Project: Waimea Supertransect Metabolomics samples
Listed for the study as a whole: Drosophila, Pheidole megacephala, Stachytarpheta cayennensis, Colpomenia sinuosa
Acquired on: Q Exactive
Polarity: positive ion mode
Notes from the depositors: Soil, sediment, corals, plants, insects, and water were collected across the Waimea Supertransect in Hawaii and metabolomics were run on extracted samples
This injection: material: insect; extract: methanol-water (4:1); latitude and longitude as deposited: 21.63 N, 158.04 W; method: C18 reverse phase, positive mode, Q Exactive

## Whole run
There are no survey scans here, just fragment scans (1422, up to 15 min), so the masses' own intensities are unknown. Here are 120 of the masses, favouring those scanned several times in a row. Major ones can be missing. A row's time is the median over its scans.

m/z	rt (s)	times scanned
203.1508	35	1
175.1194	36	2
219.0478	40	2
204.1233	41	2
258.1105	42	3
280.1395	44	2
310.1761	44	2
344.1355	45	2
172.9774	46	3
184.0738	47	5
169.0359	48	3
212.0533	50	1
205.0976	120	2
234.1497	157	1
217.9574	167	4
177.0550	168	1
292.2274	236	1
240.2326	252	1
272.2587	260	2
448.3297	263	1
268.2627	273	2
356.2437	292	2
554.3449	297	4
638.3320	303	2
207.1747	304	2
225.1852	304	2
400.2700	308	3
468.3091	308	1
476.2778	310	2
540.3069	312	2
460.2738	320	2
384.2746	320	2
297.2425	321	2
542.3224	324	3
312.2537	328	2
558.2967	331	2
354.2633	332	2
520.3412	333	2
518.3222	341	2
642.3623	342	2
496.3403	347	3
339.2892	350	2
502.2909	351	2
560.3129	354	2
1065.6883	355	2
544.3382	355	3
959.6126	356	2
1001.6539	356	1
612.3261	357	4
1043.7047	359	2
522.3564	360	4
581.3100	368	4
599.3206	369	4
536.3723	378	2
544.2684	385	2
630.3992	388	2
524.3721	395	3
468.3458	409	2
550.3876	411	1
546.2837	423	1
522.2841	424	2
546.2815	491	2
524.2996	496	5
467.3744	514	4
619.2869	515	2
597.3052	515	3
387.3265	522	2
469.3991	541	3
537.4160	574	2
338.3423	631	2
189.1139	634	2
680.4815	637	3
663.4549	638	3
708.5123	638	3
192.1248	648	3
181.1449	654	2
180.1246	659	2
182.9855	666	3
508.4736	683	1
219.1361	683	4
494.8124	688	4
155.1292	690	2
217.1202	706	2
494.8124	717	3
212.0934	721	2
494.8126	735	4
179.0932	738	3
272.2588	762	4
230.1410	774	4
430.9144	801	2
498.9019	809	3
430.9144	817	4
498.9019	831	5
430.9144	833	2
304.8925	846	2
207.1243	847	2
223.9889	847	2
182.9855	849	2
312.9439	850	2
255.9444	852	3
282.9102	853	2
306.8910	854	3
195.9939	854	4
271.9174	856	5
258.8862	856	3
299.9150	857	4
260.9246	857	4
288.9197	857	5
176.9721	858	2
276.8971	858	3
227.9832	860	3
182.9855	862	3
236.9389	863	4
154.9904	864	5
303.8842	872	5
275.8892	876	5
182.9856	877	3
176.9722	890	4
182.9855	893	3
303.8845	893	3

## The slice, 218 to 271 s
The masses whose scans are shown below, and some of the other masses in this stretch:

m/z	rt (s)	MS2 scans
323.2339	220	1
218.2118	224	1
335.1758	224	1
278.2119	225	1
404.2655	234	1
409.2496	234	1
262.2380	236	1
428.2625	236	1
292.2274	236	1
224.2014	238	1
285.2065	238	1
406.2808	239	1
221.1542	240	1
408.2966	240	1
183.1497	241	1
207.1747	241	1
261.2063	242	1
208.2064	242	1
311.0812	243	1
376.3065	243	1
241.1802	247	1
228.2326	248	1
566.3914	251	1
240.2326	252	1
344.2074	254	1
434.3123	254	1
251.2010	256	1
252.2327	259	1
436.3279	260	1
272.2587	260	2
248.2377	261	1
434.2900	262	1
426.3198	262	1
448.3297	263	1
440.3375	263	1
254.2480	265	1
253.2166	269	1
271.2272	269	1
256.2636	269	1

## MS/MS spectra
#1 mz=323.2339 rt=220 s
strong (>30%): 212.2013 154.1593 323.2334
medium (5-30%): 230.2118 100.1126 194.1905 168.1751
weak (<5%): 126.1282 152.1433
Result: Ranked ion formulas (unconfirmed): C18H31N2O3+, score 0.73. Top candidate: [M+H]+ of C18H30N2O3. Under C18H31N2O3+: assigned ions: 230.2118 C13H28NO2+, 212.2013 C13H26NO+, 194.1905 C13H24N+, 168.1751 C11H22N+, 154.1593 C10H20N+, 152.1433 C10H18N+, 126.1282 C8H16N+, 100.1126 C6H14N+.

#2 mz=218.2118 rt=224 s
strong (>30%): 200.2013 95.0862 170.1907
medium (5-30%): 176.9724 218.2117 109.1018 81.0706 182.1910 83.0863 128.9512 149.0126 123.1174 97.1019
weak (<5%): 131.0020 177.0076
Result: Composition C12H28NO2+; not identified further.
Peaks: 218.2117 C12H28NO2+ (precursor); 200.2013 C12H26NO+ loss of H2O; 182.1910 C12H24N+ loss of 2 H2O; 170.1907 C11H24N+ loss of CH4O2; 123.1174 C9H15+; 109.1018 C8H13+; 97.1019 C7H13+; 95.0862 C7H11+; 83.0863 C6H11+; 81.0706 C6H9+

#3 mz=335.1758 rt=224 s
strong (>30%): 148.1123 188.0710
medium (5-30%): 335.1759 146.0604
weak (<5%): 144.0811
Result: Composition C21H23N2O2+; not identified further.
Peaks: 335.1759 C21H23N2O2+ (precursor); 188.0710 C11H10NO2+; 148.1123 C10H14N+; 146.0604 C9H8NO+; 144.0811 C10H10N+

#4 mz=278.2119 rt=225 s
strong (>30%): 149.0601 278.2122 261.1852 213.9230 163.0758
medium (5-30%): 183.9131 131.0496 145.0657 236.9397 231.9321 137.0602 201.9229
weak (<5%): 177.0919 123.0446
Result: Composition C17H28NO2+; not identified further.
Peaks: 278.2122 C17H28NO2+ (precursor); 177.0919 C11H13O2+; 163.0758 C10H11O2+; 149.0601 C9H9O2+; 145.0657 C10H9O+; 137.0602 C8H9O2+; 131.0496 C9H7O+; 123.0446 C7H7O2+

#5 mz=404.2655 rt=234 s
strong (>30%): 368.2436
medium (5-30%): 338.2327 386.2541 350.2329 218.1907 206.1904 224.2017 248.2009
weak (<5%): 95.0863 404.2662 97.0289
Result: C20H38NO7+; most likely C20H37NO7 as [M+H]+. No structure assigned.
Peaks: 404.2662 C20H38NO7+ (precursor); 368.2436 C20H34NO5+ loss of 2 H2O; 224.2017 C14H26NO+; 218.1907 C15H24N+; 97.0289 C5H5O2+; 95.0863 C7H11+

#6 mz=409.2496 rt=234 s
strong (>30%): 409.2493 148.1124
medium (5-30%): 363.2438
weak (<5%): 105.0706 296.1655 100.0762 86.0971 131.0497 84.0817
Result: Composition C25H33N2O3+; not identified further. Likely class: Carboxylic acids and derivatives.
Peaks: 409.2493 C25H33N2O3+ (precursor); 363.2438 C24H31N2O+ loss of CH2O2; 296.1655 C19H22NO2+; 148.1124 C10H14N+; 131.0497 C9H7O+; 105.0706 C8H9+; 100.0762 C5H10NO+; 86.0971 C5H12N+; 84.0817 C5H10N+

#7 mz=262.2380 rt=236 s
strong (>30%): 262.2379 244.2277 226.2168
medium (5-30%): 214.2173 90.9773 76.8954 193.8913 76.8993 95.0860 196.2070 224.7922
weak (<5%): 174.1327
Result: C14H32NO3+; most likely C14H31NO3 as [M+H]+. No structure assigned.
Peaks: 262.2379 C14H32NO3+ (precursor); 244.2277 C14H30NO2+ loss of H2O; 226.2168 C14H28NO+ loss of 2 H2O; 214.2173 C13H28NO+ loss of CH4O2; 196.2070 C13H26N+; 95.0860 C7H11+

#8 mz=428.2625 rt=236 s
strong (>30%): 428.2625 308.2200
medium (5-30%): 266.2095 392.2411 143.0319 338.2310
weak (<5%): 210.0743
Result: C20H39NNaO7+; most likely C20H39NO7 as [M+Na]+. No structure assigned.
Peaks: 428.2625 C20H39NNaO7+ (precursor); 338.2310 C17H33NNaO4+ loss of C3H6O3; 308.2200 C16H31NNaO3+; 266.2095 C14H29NNaO2+; 210.0743 C8H13NNaO4+; 143.0319 C4H8NaO4+

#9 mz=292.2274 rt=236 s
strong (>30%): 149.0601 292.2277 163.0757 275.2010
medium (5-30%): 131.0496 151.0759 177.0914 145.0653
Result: Composition C18H30NO2+; not identified further.
Peaks: 292.2277 C18H30NO2+ (precursor); 275.2010 C18H27O2+ loss of NH3; 177.0914 C11H13O2+; 163.0757 C10H11O2+; 151.0759 C9H11O2+; 149.0601 C9H9O2+; 145.0653 C10H9O+; 131.0496 C9H7O+

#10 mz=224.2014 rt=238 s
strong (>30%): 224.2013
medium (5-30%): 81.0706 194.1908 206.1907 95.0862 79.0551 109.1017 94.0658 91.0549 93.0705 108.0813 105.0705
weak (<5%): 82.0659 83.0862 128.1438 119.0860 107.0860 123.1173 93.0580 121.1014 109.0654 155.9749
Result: Composition C14H26NO+; not identified further.
Peaks: 224.2013 C14H26NO+ (precursor); 206.1907 C14H24N+ loss of H2O; 194.1908 C13H24N+ loss of CH2O; 128.1438 C8H18N+ loss of C6H8O; 123.1173 C9H15+; 121.1014 C9H13+; 119.0860 C9H11+; 109.1017 C8H13+; 109.0654 C7H9O+; 108.0813 C7H10N+; 107.0860 C8H11+; 105.0705 C8H9+; 95.0862 C7H11+; 94.0658 C6H8N+; 93.0705 C7H9+; 91.0549 C7H7+; 83.0862 C6H11+; 82.0659 C5H8N+; 81.0706 C6H9+; 79.0551 C6H7+

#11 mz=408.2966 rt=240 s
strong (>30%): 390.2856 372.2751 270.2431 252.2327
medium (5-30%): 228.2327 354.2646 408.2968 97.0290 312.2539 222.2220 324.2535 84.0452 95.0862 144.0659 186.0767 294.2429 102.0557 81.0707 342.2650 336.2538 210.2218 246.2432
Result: C20H42NO7+; most likely C20H41NO7 as [M+H]+. No structure assigned.
Ranked candidates for C20H41NO7 [M+H]+: CCCCCCCCCCCC(O)C(CO)NC(C=O)C(O)C(O)C(O)CO (in silico) (0.10); something else (0.90)
Peaks: 408.2968 C20H42NO7+ (precursor); 390.2856 C20H40NO6+ loss of H2O; 372.2751 C20H38NO5+ loss of 2 H2O; 354.2646 C20H36NO4+ loss of 3 H2O; 342.2650 C19H36NO4+; 336.2538 C20H34NO3+; 312.2539 C18H34NO3+; 270.2431 C16H32NO2+; 246.2432 C14H32NO2+; 228.2327 C14H30NO+; 222.2220 C15H28N+; 210.2218 C14H28N+; 186.0767 C8H12NO4+; 144.0659 C6H10NO3+; 102.0557 C4H8NO2+; 97.0290 C5H5O2+; 95.0862 C7H11+; 84.0452 C4H6NO+; 81.0707 C6H9+

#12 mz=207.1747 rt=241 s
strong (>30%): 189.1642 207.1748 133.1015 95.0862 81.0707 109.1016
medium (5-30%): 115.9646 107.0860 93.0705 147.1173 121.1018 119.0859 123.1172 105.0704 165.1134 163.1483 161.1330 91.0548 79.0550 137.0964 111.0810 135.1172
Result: Composition C14H23O+; not identified further.
Peaks: 207.1748 C14H23O+ (precursor); 189.1642 C14H21+ loss of H2O; 163.1483 C12H19+ loss of C2H4O; 161.1330 C12H17+ loss of C2H6O; 147.1173 C11H15+ loss of C3H8O; 137.0964 C9H13O+ loss of C5H10; 135.1172 C10H15+ loss of C4H8O; 133.1015 C10H13+ loss of C4H10O; 123.1172 C9H15+ loss of C5H8O; 121.1018 C9H13+ loss of C5H10O; 119.0859 C9H11+ loss of C5H12O; 111.0810 C7H11O+ loss of C7H12; 109.1016 C8H13+ loss of C6H10O; 107.0860 C8H11+; 105.0704 C8H9+; 95.0862 C7H11+; 93.0705 C7H9+; 91.0548 C7H7+; 81.0707 C6H9+; 79.0550 C6H7+

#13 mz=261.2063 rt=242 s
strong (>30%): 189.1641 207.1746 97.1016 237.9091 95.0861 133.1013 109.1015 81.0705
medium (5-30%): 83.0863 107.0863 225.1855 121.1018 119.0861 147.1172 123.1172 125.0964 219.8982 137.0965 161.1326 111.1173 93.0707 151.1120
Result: C14H29O4+; most likely C14H28O4 as [M+H]+. No structure assigned.
Peaks: 225.1855 C14H25O2+ loss of 2 H2O; 207.1746 C14H23O+ loss of 3 H2O; 189.1641 C14H21+; 161.1326 C12H17+; 147.1172 C11H15+; 137.0965 C9H13O+; 133.1013 C10H13+; 125.0964 C8H13O+; 123.1172 C9H15+; 121.1018 C9H13+; 119.0861 C9H11+; 111.1173 C8H15+; 109.1015 C8H13+; 107.0863 C8H11+; 97.1016 C7H13+; 95.0861 C7H11+; 93.0707 C7H9+; 83.0863 C6H11+; 81.0705 C6H9+

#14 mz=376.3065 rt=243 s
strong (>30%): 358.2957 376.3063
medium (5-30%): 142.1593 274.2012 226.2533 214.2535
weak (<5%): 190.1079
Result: Composition C20H42NO5+; not identified further. Likely class: Organooxygen compounds.
Peaks: 376.3063 C20H42NO5+ (precursor); 358.2957 C20H40NO4+ loss of H2O; 226.2533 C15H32N+; 214.2535 C14H32N+; 190.1079 C8H16NO4+; 142.1593 C9H20N+

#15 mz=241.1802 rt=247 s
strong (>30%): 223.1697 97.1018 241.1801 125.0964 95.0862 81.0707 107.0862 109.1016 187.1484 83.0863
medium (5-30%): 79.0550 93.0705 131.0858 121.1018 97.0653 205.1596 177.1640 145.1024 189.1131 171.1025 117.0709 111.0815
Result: Composition C14H25O3+; not identified further.
Peaks: 241.1801 C14H25O3+ (precursor); 223.1697 C14H23O2+ loss of H2O; 205.1596 C14H21O+ loss of 2 H2O; 187.1484 C14H19+ loss of 3 H2O; 177.1640 C13H21+ loss of CH2O2 + H2O; 171.1025 C9H15O3+ loss of C5H10; 145.1024 C11H13+; 131.0858 C10H11+; 125.0964 C8H13O+; 121.1018 C9H13+; 117.0709 C9H9+; 111.0815 C7H11O+; 109.1016 C8H13+; 107.0862 C8H11+; 97.1018 C7H13+; 97.0653 C6H9O+; 95.0862 C7H11+; 93.0705 C7H9+; 83.0863 C6H11+; 81.0707 C6H9+; 79.0550 C6H7+

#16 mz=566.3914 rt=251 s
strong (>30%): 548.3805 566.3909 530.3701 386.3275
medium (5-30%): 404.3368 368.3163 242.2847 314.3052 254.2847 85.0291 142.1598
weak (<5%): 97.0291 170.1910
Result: C28H56NO10+; most likely C28H55NO10 as [M+H]+. No structure assigned. Likely class: Organooxygen compounds.
Peaks: 566.3909 C28H56NO10+ (precursor); 548.3805 C28H54NO9+ loss of H2O; 530.3701 C28H52NO8+ loss of 2 H2O; 386.3275 C22H44NO4+; 254.2847 C17H36N+; 242.2847 C16H36N+; 170.1910 C11H24N+; 142.1598 C9H20N+; 97.0291 C5H5O2+; 85.0291 C4H5O2+

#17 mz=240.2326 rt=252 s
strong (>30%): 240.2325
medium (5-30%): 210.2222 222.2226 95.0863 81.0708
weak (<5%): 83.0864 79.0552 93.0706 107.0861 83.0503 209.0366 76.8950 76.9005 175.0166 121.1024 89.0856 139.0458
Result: Composition C15H30NO+; not identified further.
Peaks: 240.2325 C15H30NO+ (precursor); 222.2226 C15H28N+ loss of H2O; 210.2222 C14H28N+ loss of CH2O; 121.1024 C9H13+; 107.0861 C8H11+; 95.0863 C7H11+; 93.0706 C7H9+; 83.0864 C6H11+; 83.0503 C5H7O+; 81.0708 C6H9+; 79.0552 C6H7+

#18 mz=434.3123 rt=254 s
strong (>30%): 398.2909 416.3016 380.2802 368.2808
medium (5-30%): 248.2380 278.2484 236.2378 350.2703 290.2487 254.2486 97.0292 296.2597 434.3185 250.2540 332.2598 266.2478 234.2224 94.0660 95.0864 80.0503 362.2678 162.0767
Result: C22H44NO7+; most likely C22H43NO7 as [M+H]+. No structure assigned.
Peaks: 434.3185 C22H44NO7+ (precursor); 416.3016 C22H42NO6+ loss of H2O; 398.2909 C22H40NO5+ loss of 2 H2O; 380.2802 C22H38NO4+ loss of 3 H2O; 368.2808 C21H38NO4+; 350.2703 C21H36NO3+; 332.2598 C21H34NO2+; 296.2597 C18H34NO2+; 290.2487 C19H32NO+; 254.2486 C16H32NO+; 250.2540 C17H32N+; 236.2378 C16H30N+; 234.2224 C16H28N+; 162.0767 C6H12NO4+; 97.0292 C5H5O2+; 95.0864 C7H11+; 94.0660 C6H8N+; 80.0503 C5H6N+

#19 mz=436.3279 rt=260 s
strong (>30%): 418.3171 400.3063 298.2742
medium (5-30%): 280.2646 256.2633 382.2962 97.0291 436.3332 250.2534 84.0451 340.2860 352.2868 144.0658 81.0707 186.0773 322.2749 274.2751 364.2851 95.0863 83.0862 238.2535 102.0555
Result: C22H46NO7+; most likely C22H45NO7 as [M+H]+. No structure assigned.
Peaks: 436.3332 C22H46NO7+ (precursor); 418.3171 C22H44NO6+ loss of H2O; 400.3063 C22H42NO5+ loss of 2 H2O; 382.2962 C22H40NO4+ loss of 3 H2O; 364.2851 C22H38NO3+; 352.2868 C21H38NO3+; 340.2860 C20H38NO3+; 322.2749 C20H36NO2+; 274.2751 C16H36NO2+; 238.2535 C16H32N+; 186.0773 C8H12NO4+; 144.0658 C6H10NO3+; 102.0555 C4H8NO2+; 97.0291 C5H5O2+; 95.0863 C7H11+; 84.0451 C4H6NO+; 83.0862 C6H11+; 81.0707 C6H9+

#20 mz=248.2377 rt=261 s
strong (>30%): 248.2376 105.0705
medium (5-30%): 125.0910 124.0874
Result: Composition C17H30N+; not identified further. Likely class: Benzene and substituted derivatives.
Peaks: 248.2376 C17H30N+ (precursor); 105.0705 C8H9+

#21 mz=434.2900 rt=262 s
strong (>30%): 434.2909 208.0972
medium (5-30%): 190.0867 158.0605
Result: Ion formula probably C25H40NO5+.
Peaks: 434.2909 C25H40NO5+ (precursor); 208.0972 C11H14NO3+; 190.0867 C11H12NO2+; 158.0605 C10H8NO+

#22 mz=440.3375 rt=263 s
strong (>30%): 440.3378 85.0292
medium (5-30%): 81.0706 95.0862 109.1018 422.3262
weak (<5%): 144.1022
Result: acylcarnitine; CAR 18:2;O; C25H45NO5; [M+H]+.
Peaks: 440.3378 C25H46NO5+ (precursor); 144.1022 C7H14NO2+; 109.1018 C8H13+; 95.0862 C7H11+; 85.0292 C4H5O2+; 81.0706 C6H9+

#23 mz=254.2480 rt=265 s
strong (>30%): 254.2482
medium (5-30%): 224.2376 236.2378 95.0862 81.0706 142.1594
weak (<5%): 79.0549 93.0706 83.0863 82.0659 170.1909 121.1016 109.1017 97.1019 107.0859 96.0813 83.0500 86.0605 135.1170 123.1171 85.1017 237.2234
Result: Composition C16H32NO+; not identified further.
Peaks: 254.2482 C16H32NO+ (precursor); 237.2234 C16H29O+ loss of NH3; 236.2378 C16H30N+ loss of H2O; 224.2376 C15H30N+ loss of CH2O; 170.1909 C11H24N+ loss of C5H8O; 142.1594 C9H20N+; 135.1170 C10H15+; 123.1171 C9H15+; 121.1016 C9H13+; 109.1017 C8H13+; 107.0859 C8H11+; 97.1019 C7H13+; 96.0813 C6H10N+; 95.0862 C7H11+; 93.0706 C7H9+; 86.0605 C4H8NO+; 85.1017 C6H13+; 83.0863 C6H11+; 83.0500 C5H7O+; 82.0659 C5H8N+; 81.0706 C6H9+; 79.0549 C6H7+

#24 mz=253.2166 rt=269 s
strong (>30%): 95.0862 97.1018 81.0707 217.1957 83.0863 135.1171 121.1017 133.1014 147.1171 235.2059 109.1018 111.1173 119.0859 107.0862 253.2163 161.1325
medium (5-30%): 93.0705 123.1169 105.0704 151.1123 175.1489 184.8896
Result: Composition C16H29O2+; not identified further. Likely class: Fatty Acyls.
Peaks: 253.2163 C16H29O2+ (precursor); 235.2059 C16H27O+ loss of H2O; 217.1957 C16H25+ loss of 2 H2O; 175.1489 C13H19+; 151.1123 C10H15O+; 135.1171 C10H15+; 133.1014 C10H13+; 123.1169 C9H15+; 121.1017 C9H13+; 119.0859 C9H11+; 111.1173 C8H15+; 109.1018 C8H13+; 107.0862 C8H11+; 105.0704 C8H9+; 97.1018 C7H13+; 95.0862 C7H11+; 93.0705 C7H9+; 83.0863 C6H11+; 81.0707 C6H9+

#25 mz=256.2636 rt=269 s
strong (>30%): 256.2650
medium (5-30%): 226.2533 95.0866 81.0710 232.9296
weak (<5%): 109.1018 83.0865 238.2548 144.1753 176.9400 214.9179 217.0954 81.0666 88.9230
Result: C16H34NO+; most likely C16H33NO as [M+H]+. No structure assigned.
Peaks: 256.2650 C16H34NO+ (precursor); 238.2548 C16H32N+ loss of H2O; 226.2533 C15H32N+ loss of CH2O; 144.1753 C9H22N+; 109.1018 C8H13+; 95.0866 C7H11+; 83.0865 C6H11+; 81.0710 C6H9+

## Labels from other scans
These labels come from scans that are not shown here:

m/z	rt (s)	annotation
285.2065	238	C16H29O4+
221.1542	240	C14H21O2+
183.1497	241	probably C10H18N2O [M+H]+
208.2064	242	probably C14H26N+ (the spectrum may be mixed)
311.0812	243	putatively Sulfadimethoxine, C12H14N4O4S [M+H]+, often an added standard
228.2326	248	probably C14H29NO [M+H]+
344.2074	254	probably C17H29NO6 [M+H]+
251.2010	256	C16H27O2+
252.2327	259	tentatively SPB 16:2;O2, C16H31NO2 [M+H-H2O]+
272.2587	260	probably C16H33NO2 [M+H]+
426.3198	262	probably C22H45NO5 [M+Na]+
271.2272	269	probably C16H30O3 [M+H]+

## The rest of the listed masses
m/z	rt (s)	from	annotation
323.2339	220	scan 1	unknown
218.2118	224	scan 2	C12H28NO2+
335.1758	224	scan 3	C21H23N2O2+
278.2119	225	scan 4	C17H28NO2+
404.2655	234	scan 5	probably C20H37NO7 [M+H]+
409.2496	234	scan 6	C25H33N2O3+
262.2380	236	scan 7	probably C14H31NO3 [M+H]+
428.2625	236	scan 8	probably C20H39NO7 [M+Na]+
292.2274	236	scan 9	C18H30NO2+
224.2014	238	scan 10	C14H26NO+
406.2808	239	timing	probably [M+H]+ of the molecule that gives 428.2625 (C20H39NO7)
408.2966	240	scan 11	probably C20H41NO7 [M+H]+
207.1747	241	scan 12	C14H23O+
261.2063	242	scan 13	probably C14H28O4 [M+H]+
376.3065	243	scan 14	C20H42NO5+
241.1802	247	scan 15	C14H25O3+
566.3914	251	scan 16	probably C28H55NO10 [M+H]+
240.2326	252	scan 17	C15H30NO+
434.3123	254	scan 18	probably C22H43NO7 [M+H]+
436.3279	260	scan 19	probably C22H45NO7 [M+H]+
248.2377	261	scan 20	C17H30N+
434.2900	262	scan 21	tentatively C25H40NO5+
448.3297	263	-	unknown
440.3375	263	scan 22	CAR 18:2;O, C25H45NO5 [M+H]+
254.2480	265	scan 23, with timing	probably [M+H-H2O]+ of the molecule that gives 272.2587 (C16H33NO2)
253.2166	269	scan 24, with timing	probably [M+H-H2O]+ of the molecule that gives 271.2272 (C16H30O3)
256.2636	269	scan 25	probably C16H33NO [M+H]+

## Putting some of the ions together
- At 236 s, 2 masses probably come from one molecule, C20H39NO7: 428.2625 [M+Na]+ and 406.2808 [M+H]+.
- At 260 s, 2 masses probably come from one molecule, C16H33NO2: 272.2587 [M+H]+ and 254.2480 [M+H-H2O]+.
- At 269 s, 2 masses probably come from one molecule, C16H30O3: 271.2272 [M+H]+ and 253.2166 [M+H-H2O]+.